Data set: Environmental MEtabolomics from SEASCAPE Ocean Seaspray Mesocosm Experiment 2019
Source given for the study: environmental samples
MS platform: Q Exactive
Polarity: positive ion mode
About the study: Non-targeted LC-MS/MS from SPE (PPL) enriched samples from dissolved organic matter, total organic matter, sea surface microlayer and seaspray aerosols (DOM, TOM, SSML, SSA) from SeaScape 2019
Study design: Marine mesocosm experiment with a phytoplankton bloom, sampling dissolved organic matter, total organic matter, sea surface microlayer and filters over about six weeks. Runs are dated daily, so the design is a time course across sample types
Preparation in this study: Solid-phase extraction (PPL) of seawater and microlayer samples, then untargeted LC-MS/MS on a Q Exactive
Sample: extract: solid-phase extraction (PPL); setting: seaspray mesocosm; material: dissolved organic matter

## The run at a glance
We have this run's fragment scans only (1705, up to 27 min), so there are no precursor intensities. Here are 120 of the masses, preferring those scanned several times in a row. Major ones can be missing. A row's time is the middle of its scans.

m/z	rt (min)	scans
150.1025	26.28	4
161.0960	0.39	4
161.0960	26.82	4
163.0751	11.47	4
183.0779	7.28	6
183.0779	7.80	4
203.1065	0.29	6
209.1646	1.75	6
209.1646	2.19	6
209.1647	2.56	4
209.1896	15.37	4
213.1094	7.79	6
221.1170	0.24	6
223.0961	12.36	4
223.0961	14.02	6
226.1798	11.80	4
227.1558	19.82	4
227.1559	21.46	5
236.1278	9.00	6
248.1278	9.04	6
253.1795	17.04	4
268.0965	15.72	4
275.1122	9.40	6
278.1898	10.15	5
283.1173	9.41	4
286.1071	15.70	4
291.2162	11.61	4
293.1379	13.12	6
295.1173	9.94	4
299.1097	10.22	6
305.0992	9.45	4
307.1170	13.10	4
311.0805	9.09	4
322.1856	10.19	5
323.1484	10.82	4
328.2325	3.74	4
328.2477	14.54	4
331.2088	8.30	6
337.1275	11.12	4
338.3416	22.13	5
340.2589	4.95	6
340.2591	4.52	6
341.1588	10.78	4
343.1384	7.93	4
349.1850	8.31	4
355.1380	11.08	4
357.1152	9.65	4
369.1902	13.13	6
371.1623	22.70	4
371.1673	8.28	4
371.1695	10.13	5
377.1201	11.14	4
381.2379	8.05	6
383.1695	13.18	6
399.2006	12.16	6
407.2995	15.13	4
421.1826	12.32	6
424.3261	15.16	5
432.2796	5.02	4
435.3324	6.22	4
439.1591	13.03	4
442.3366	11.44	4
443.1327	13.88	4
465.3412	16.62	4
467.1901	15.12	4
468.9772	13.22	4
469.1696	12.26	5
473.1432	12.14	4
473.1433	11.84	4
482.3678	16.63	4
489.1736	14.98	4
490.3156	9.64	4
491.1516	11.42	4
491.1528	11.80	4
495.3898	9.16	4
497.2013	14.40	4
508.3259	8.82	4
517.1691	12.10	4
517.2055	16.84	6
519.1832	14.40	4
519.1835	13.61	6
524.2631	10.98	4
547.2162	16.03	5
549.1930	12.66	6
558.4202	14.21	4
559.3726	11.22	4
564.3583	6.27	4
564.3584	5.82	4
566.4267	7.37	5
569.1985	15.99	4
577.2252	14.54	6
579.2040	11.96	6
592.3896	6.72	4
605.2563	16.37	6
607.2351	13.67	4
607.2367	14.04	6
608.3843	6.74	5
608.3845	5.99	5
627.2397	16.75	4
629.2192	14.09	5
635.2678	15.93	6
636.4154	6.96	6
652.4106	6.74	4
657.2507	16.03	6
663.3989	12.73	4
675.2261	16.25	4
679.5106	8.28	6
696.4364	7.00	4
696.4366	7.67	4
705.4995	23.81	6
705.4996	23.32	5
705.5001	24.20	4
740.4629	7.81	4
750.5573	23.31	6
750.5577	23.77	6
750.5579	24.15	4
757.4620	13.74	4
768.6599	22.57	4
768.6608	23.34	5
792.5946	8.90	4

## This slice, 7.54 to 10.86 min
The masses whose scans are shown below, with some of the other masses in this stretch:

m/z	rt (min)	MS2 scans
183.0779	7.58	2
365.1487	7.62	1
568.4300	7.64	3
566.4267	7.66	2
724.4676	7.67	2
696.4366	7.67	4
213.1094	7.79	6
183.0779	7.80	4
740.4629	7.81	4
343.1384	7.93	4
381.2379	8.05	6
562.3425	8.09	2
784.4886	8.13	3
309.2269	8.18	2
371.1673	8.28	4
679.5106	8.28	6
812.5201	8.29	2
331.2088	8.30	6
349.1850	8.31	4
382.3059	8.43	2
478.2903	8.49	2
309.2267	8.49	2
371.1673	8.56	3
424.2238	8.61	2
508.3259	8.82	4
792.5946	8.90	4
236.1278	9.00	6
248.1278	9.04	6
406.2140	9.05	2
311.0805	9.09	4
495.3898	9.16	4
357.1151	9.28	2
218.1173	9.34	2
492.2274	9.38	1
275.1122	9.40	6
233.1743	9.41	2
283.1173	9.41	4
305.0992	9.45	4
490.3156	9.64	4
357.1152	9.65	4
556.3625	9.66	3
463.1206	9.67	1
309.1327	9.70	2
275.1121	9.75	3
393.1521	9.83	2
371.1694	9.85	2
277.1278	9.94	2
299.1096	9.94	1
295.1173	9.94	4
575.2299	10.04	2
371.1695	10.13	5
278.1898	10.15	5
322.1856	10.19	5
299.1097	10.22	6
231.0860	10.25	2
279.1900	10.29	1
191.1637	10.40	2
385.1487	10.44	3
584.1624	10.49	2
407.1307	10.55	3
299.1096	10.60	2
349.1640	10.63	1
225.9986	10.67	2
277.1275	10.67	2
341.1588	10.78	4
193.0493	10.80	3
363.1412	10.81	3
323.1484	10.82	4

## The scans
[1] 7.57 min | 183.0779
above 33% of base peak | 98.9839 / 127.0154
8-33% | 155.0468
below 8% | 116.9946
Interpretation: [M+H]+ of C6H15O4P: Triethyl phosphate, CCOP(=O)(OCC)OCC. Estimated probability 0.98.
Fragment ions: 98.9839 H4O4P+ | 127.0154 C2H8O4P+ | 155.0468 C4H12O4P+
Ranked candidates for C6H15O4P [M+H]+: Triethyl phosphate, CCOP(=O)(OCC)OCC (98%) | none of these (2%)

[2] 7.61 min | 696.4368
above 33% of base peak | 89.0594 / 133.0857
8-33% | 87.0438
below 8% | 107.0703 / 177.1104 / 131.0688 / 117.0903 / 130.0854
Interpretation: [M+NH4]+ of C30H62O16, probably HO-PEG15-OH, OCCOCCOCCOCCOCCOCCOCCOCCOCCOCCOCCOCCOCCOCCOCCO. Estimated probability 0.89. Class: Organooxygen compounds.
Fragment ions: 87.0438 C4H7O2+ | 89.0594 C4H9O2+ | 107.0703 C4H11O3+ | 133.0857 C6H13O3+
Ranked candidates for C30H62O16 [M+NH4]+: HO-PEG15-OH, OCCOCCOCCOCCOCCOCCOCCOCCOCCOCCOCCOCCOCCOCCOCCO (89%) | none of these (11%)

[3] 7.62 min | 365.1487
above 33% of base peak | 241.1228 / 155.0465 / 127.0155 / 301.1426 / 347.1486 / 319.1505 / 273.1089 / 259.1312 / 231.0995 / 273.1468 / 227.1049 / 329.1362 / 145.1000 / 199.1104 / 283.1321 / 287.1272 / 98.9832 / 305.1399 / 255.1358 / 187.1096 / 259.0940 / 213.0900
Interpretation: Comes out with scan 1, and together they fit one molecule, C6H15O4P, as [M+H]+ there and [2M+H]+ here. So this ion is probably C12H31O8P2+.

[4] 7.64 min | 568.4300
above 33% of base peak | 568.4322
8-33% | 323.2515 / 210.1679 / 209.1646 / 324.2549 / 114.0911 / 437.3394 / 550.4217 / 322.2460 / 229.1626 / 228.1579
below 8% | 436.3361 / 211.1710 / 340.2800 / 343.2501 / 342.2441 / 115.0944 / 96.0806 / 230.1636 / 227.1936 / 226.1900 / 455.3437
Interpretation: Low-mass fragments fit 114.0911 C6H12NO+, 96.0806 C6H10N+.

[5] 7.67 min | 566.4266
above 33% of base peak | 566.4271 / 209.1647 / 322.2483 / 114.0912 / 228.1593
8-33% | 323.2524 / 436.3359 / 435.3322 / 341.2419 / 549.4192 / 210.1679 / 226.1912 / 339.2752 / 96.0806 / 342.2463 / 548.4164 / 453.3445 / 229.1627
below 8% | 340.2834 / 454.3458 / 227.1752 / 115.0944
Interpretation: Ion formula probably C30H56N5O5+. Estimated probability 0.64.
Fragment ions: 96.0806 C6H10N+ | 114.0912 C6H12NO+ | 209.1647 C12H21N2O+ | 226.1912 C12H24N3O+ | 227.1752 C12H23N2O2+ | 228.1593 C12H22NO3+ | 322.2483 C18H32N3O2+ | 339.2752 C18H35N4O2+ | 340.2834 C20H38NO3+ | 435.3322 C24H43N4O3+ | 548.4164 C30H54N5O4+ | 566.4271 precursor
Ranked candidates for C30H55N5O5 [M+H]+: O=C1CCCCCNC(=O)CCCCCNC(=O)CCCCCNC(=O)CCCCCNC(=O)CCCCCN1 (11%) | N#CCCCCCNC(=O)CCCCCNC(=O)CCCCCNC(=O)CCCCCNC(=O)CCCCCO (in silico) (7%) | none of these (82%)

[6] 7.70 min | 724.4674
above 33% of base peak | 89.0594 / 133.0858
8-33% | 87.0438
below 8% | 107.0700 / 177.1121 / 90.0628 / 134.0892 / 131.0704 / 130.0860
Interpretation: Ion formula probably C32H70NO16+. Estimated probability 0.59.
Fragment ions: 87.0438 C4H7O2+ | 89.0594 C4H9O2+ | 107.0700 C4H11O3+ | 133.0858 C6H13O3+ | 177.1121 C8H17O4+
Ranked candidates for C32H66O16 [M+NH4]+: OCCOCCOCCOCCOCCOCCOCCOCCCCOCCOCCOCCOCCOCCOCCOCCO (in silico) (11%) | CCOCCOCCOCCOCCOCCOCCOCCOCCOCCOCCOCCOCCOCCOCCOCCO (4%) | none of these (85%)

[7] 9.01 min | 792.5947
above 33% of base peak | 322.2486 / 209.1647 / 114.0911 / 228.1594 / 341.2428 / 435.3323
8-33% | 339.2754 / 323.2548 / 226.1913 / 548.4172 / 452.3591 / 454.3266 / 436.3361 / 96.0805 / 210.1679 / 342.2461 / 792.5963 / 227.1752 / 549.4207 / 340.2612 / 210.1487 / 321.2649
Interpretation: Low-mass fragments fit 114.0911 C6H12NO+, 96.0805 C6H10N+.

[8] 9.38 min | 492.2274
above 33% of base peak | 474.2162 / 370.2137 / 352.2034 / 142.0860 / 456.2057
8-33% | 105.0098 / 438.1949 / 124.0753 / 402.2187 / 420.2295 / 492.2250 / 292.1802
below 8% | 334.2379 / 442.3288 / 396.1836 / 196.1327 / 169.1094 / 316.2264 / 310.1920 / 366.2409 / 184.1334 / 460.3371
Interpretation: Mass differences fit H2O to 474.2162, 2 H2O to 456.2057, 3 H2O to 438.1949. Low-mass fragments fit 142.0860 C7H12NO2+, 124.0753 C7H10NO+.

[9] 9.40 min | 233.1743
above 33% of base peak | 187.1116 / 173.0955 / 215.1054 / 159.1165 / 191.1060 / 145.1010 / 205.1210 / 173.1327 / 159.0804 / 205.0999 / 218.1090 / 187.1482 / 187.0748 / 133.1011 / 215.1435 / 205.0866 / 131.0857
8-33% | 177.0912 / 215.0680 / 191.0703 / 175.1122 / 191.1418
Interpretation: Not annotated.

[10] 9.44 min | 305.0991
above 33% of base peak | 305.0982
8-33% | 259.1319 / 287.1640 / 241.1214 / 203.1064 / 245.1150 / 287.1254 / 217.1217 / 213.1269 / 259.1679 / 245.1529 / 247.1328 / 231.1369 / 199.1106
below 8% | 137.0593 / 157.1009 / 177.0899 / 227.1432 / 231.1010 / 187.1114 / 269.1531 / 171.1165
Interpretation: Ion formula probably C14H18NaO6+. A better scan would help confirm this.

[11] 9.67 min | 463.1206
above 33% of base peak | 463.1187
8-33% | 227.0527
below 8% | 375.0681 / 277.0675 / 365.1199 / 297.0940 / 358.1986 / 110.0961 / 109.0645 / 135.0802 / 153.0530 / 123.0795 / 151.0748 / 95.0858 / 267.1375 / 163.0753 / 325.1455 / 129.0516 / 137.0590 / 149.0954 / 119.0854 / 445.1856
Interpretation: Ion formula probably C20H24NaO11+. Estimated probability 0.86.
Fragment ions: 95.0858 C7H11+ | 109.0645 C7H9O+ | 119.0854 C9H11+ | 123.0795 C8H11O+ | 129.0516 C4H10NaO3+ | 135.0802 C9H11O+ | 137.0590 C8H9O2+ | 149.0954 C10H13O+ | 151.0748 C9H11O2+ | 163.0753 C10H11O2+ | 227.0527 C8H12NaO6+ | 267.1375 C18H19O2+ | 277.0675 C12H14NaO6+ | 297.0940 C12H18NaO7+ | 365.1199 C16H22NaO8+ | 375.0681 C16H16NaO9+ | 463.1187 precursor

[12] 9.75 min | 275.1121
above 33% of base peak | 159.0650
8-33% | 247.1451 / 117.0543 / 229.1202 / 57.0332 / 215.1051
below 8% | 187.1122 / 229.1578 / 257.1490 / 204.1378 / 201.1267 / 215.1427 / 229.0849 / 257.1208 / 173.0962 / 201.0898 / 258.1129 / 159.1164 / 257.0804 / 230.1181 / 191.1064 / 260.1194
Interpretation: Ion formula probably C12H19O7+. Estimated probability 0.57.
Fragment ions: 57.0332 C3H5O+ | 117.0543 C5H9O3+ | 159.0650 C7H11O4+
Ranked candidates for C12H18O7 [M+H]+: 2,3-diacetyloxypropyl 4-oxopentanoate, CC(=O)CCC(=O)OCC(COC(C)=O)OC(C)=O (9%) | CC(=O)CCC(=O)OC(COC(C)=O)COC(C)=O (in silico) (8%) | none of these (83%)

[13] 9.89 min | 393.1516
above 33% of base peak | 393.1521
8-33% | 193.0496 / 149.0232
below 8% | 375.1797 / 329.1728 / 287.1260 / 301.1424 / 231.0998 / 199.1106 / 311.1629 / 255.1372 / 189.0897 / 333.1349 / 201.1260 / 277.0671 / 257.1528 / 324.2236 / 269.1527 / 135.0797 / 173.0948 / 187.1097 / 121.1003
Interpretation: Ion formula probably C18H26NaO8+. Estimated probability 0.83.
Fragment ions: 121.1003 C9H13+ | 135.0797 C9H11O+ | 149.0232 C8H5O3+ | 187.1097 C11H16NaO+ | 193.0496 C10H9O4+ | 199.1106 C14H15O+ | 255.1372 C17H19O2+ | 257.1528 C17H21O2+ | 277.0671 C12H14NaO6+ | 301.1424 C18H21O4+ | 393.1521 precursor

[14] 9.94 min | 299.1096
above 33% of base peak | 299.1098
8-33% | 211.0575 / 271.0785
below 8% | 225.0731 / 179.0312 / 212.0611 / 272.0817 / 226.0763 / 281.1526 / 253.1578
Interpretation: [M+Na]+ of C12H20O7: Triethyl citrate, CCOC(=O)CC(O)(CC(=O)OCC)C(=O)OCC. Estimated probability 0.92. Class: Carboxylic acids and derivatives.
Fragment ions: 179.0312 C7H8NaO4+ | 211.0575 C8H12NaO5+ | 225.0731 C9H14NaO5+ | 271.0785 C10H16NaO7+ | 299.1098 precursor
Ranked candidates for C12H20O7 [M+Na]+: Triethyl citrate, CCOC(=O)CC(O)(CC(=O)OCC)C(=O)OCC (92%) | none of these (8%)

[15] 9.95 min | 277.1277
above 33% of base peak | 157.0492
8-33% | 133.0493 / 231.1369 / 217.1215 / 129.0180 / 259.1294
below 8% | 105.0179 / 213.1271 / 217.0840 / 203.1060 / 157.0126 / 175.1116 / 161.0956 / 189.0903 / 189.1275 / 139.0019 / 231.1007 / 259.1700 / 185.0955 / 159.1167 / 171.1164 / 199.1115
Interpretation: Appears at about the same time as scan 14, and the two masses fit one molecule, C12H20O7, as [M+Na]+ there and [M+H]+ here. [M+H]+ of C12H20O7; best candidate, uncertain: Triethyl citrate, CCOC(=O)CC(O)(CC(=O)OCC)C(=O)OCC. Estimated probability 0.61.
Fragment ions: 105.0179 C3H5O4+ | 129.0180 C5H5O4+ | 133.0493 C5H9O4+ | 157.0492 C7H9O4+ | 161.0956 C11H13O+
Ranked candidates for C12H20O7 [M+H]+: Triethyl citrate, CCOC(=O)CC(O)(CC(=O)OCC)C(=O)OCC (61%) | none of these (39%)

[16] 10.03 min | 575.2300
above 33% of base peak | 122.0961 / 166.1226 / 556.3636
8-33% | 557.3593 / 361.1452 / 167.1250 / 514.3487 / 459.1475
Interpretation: Ion formula C24H40NaO14+; adduct and structure open. Another ion of the same compound would help confirm this.

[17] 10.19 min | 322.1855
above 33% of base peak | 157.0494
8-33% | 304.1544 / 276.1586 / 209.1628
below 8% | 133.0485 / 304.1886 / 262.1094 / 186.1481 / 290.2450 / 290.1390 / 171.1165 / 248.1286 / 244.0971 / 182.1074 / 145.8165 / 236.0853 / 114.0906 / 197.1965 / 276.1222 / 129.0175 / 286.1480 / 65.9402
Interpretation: Ion formula probably C14H28NO7+. Estimated probability 0.83.
Fragment ions: 133.0485 C5H9O4+ | 157.0494 C7H9O4+ | 186.1481 C10H20NO2+

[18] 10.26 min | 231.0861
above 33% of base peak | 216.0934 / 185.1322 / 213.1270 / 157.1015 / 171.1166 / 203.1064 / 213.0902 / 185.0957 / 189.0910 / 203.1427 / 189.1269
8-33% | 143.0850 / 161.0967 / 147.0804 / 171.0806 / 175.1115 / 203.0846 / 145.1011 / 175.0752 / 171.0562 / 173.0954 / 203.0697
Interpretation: Not annotated.

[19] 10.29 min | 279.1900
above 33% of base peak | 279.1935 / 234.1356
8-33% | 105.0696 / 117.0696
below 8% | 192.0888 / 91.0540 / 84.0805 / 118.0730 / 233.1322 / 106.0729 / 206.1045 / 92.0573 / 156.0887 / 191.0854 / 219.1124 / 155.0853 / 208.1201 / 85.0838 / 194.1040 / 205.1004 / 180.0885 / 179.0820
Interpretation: Low-mass fragments fit 117.0696 C9H9+, 105.0696 C8H9+, 91.0540 C7H7+, 84.0805 C5H10N+. Commonly read as 91.0540 (benzyl or tropylium), 84.0805 (lysine or pipecolate immonium), though other structures fit.

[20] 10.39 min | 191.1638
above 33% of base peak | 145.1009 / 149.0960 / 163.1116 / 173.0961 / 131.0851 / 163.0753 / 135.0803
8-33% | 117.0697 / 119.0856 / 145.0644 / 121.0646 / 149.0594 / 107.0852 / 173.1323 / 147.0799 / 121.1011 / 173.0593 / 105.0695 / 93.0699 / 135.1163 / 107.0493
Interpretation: Ion formula probably C10H23O3+. The call may need more than this one scan.

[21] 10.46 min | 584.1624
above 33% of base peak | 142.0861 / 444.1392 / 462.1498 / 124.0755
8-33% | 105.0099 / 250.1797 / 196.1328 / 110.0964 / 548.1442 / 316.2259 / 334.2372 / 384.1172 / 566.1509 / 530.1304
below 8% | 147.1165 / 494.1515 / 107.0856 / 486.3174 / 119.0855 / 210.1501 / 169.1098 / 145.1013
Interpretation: Mass differences fit H2O to 566.1509. Low-mass fragments fit 147.1165 C11H15+, 145.1013 C11H13+, 142.0861 C7H12NO2+, 124.0755 C7H10NO+, 119.0855 C9H11+, 110.0964 C7H12N+, 107.0856 C8H11+.

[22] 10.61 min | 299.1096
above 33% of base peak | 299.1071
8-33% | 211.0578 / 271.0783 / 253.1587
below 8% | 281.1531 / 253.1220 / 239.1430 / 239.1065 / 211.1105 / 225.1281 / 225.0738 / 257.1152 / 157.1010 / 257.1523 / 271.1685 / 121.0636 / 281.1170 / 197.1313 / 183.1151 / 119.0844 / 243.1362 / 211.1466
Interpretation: Reads as calcium adduct ion (CaC12H23N2O2S+). Estimated probability 0.62.

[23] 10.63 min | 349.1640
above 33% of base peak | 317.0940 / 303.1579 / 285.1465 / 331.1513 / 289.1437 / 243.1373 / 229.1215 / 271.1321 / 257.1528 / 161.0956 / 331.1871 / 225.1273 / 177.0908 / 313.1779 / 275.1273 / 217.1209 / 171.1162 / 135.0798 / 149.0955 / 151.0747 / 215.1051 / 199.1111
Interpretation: Ion C19H25O6+, likely [M+H]+ of C19H24O6; structure open. Estimated probability 0.80.
Fragment ions: 135.0798 C9H11O+ | 149.0955 C10H13O+ | 151.0747 C9H11O2+ | 161.0956 C11H13O+ | 171.1162 C13H15+ | 177.0908 C11H13O2+ | 199.1111 C14H15O+ | 225.1273 C16H17O+ | 229.1215 C15H17O2+ | 243.1373 C16H19O2+ | 257.1528 C17H21O2+ | 271.1321 C17H19O3+ | 275.1273 C16H19O4+ | 289.1437 C17H21O4+ | 303.1579 C18H23O4+

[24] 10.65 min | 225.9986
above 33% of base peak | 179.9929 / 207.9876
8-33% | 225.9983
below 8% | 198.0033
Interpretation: [M+H]+ of C9H7NO2S2, probably 2-(1,3-benzothiazol-2-ylsulfanyl)acetic acid, O=C(O)CSc1nc2ccccc2s1. Estimated probability 0.79. Class: Benzothiazoles.
Fragment ions: 179.9929 C8H6NS2+ | 198.0033 C8H8NOS2+ | 207.9876 C9H6NOS2+ | 225.9983 precursor
Ranked candidates for C9H7NO2S2 [M+H]+: 2-(1,3-benzothiazol-2-ylsulfanyl)acetic acid, O=C(O)CSc1nc2ccccc2s1 (79%) | none of these (21%)

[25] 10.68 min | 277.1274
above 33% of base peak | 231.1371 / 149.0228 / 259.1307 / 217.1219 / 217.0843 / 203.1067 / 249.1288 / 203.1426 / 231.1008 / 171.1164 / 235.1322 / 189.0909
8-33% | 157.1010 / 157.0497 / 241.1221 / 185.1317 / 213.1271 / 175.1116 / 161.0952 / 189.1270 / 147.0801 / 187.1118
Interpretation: Low-mass fragments fit 157.1010 C12H13+, 157.0497 C7H9O4+.

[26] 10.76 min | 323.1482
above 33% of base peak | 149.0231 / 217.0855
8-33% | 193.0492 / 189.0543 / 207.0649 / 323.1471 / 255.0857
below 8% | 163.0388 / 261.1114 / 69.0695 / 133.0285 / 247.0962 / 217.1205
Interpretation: Ion C17H23O6+, likely [M+H]+ of C17H22O6; structure open. Estimated probability 0.85. Class: Benzene and substituted derivatives.
Fragment ions: 69.0695 C5H9+ | 149.0231 C8H5O3+ | 163.0388 C9H7O3+ | 189.0543 C11H9O3+ | 193.0492 C10H9O4+ | 207.0649 C11H11O4+ | 217.0855 C13H13O3+ | 255.0857 C12H15O6+ | 261.1114 C15H17O4+ | 323.1471 precursor

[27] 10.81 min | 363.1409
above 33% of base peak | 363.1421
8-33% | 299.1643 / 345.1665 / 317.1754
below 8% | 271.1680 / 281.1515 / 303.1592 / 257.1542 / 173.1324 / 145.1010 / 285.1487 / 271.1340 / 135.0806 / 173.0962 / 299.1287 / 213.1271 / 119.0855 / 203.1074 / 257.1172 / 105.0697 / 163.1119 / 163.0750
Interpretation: Ion formula probably C17H24NaO7+. Estimated probability 0.59.
Fragment ions: 105.0697 C8H9+ | 119.0855 C9H11+ | 135.0806 C9H11O+ | 145.1010 C11H13+ | 163.0750 C10H11O2+ | 163.1119 C11H15O+ | 173.0962 C12H13O+ | 173.1324 C13H17+ | 213.1271 C15H17O+ | 257.1172 C16H17O3+ | 363.1421 precursor
Ranked candidates for C17H24O7 [M+Na]+: CC(=O)OCC12CC(O)C(C)=CC1OC1C(O)C(O)C2(C)C12CO2 (5%) | NT 2 Toxin, CC(=O)OC1C(O)C2OC3C=C(C)C(O)CC3(CO)C1(C)C21CO1 (4%) | 8-acetoxy T-2 tetraol, CC(=O)OC1CC2(CO)C(C=C1C)OC1C(O)C(O)C2(C)C12CO2 (3%) | none of these (88%)

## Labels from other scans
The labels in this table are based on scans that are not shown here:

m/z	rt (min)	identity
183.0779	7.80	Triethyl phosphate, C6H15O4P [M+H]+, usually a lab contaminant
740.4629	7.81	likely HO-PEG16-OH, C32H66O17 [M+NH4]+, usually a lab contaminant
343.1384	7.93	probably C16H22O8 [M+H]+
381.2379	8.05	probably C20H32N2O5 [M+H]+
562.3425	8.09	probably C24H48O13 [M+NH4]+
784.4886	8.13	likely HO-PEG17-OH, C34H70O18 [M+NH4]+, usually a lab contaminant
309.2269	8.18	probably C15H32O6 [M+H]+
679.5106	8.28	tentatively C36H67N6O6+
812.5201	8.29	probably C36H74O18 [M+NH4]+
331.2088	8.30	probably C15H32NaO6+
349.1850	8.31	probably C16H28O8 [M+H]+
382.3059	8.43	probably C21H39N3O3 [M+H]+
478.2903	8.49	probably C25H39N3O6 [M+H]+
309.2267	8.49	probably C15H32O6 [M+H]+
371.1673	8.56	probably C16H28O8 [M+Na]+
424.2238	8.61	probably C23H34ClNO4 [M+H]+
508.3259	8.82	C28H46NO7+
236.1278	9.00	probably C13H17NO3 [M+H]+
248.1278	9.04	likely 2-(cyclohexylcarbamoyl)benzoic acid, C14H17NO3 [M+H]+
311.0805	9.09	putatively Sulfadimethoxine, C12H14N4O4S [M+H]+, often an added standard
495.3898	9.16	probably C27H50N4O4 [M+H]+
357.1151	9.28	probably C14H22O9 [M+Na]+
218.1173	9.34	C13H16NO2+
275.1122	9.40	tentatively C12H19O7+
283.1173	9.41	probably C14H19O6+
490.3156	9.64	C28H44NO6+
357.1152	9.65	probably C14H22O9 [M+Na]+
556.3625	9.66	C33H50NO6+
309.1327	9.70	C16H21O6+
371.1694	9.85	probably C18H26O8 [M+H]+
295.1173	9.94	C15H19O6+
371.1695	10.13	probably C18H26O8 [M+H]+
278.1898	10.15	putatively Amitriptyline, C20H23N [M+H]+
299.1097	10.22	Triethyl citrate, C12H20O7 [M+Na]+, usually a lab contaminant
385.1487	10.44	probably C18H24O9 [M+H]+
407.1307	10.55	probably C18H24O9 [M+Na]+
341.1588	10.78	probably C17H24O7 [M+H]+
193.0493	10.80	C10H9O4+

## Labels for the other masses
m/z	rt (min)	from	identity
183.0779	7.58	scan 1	Triethyl phosphate, C6H15O4P [M+H]+, usually a lab contaminant
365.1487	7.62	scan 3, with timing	probably [2M+H]+ of the molecule that gives 183.0779 (Triethyl phosphate), usually a lab contaminant
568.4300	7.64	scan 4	no label
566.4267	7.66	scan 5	tentatively C30H56N5O5+
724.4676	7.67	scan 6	tentatively C32H70NO16+, in a PEG-type series, so probably a contaminant
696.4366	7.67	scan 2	likely HO-PEG15-OH, C30H62O16 [M+NH4]+, usually a lab contaminant
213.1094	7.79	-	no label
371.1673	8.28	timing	probably [M+Na]+ of the molecule that gives 349.1850 (C16H28O8)
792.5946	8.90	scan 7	no label
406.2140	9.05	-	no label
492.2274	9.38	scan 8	no label
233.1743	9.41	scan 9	no label
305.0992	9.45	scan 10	tentatively C14H18NaO6+
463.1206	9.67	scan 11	tentatively C20H24NaO11+
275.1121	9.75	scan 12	tentatively C12H19O7+
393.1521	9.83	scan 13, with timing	probably [M+Na]+ of the molecule that gives 371.1694 (C18H26O8)
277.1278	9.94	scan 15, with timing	probably [M+H]+ of the molecule that gives 299.1096 (Triethyl citrate), usually a lab contaminant
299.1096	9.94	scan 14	Triethyl citrate, C12H20O7 [M+Na]+, usually a lab contaminant
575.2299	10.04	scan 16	probably C24H40NaO14+
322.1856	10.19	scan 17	tentatively C14H28NO7+
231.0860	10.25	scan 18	no label
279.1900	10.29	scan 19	no label
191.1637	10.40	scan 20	tentatively C10H23O3+
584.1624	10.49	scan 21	no label
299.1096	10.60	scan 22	probably a calcium adduct ion
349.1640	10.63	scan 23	probably C19H24O6 [M+H]+
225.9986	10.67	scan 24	likely 2-(1,3-benzothiazol-2-ylsulfanyl)acetic acid, C9H7NO2S2 [M+H]+, usually a lab contaminant
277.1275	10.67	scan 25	no label
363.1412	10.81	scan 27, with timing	probably [M+Na]+ of the molecule that gives 341.1588 (C17H24O7)
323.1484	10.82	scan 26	probably C17H22O6 [M+H]+

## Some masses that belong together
- At 7.58 min, 2 masses probably come from one molecule, Triethyl phosphate (C6H15O4P), usually a lab contaminant: 183.0779 [M+H]+ and 365.1487 [2M+H]+.
- At 8.31 min, 2 masses probably come from one molecule, C16H28O8: 349.1850 [M+H]+ and 371.1673 [M+Na]+.
- At 9.85 min, 2 masses probably come from one molecule, C18H26O8: 371.1694 [M+H]+ and 393.1521 [M+Na]+.
- At 9.94 min, 2 masses probably come from one molecule, Triethyl citrate (C12H20O7), usually a lab contaminant: 299.1096 [M+Na]+ and 277.1278 [M+H]+.
- At 10.78 min, 2 masses probably come from one molecule, C17H24O7: 341.1588 [M+H]+ and 363.1412 [M+Na]+.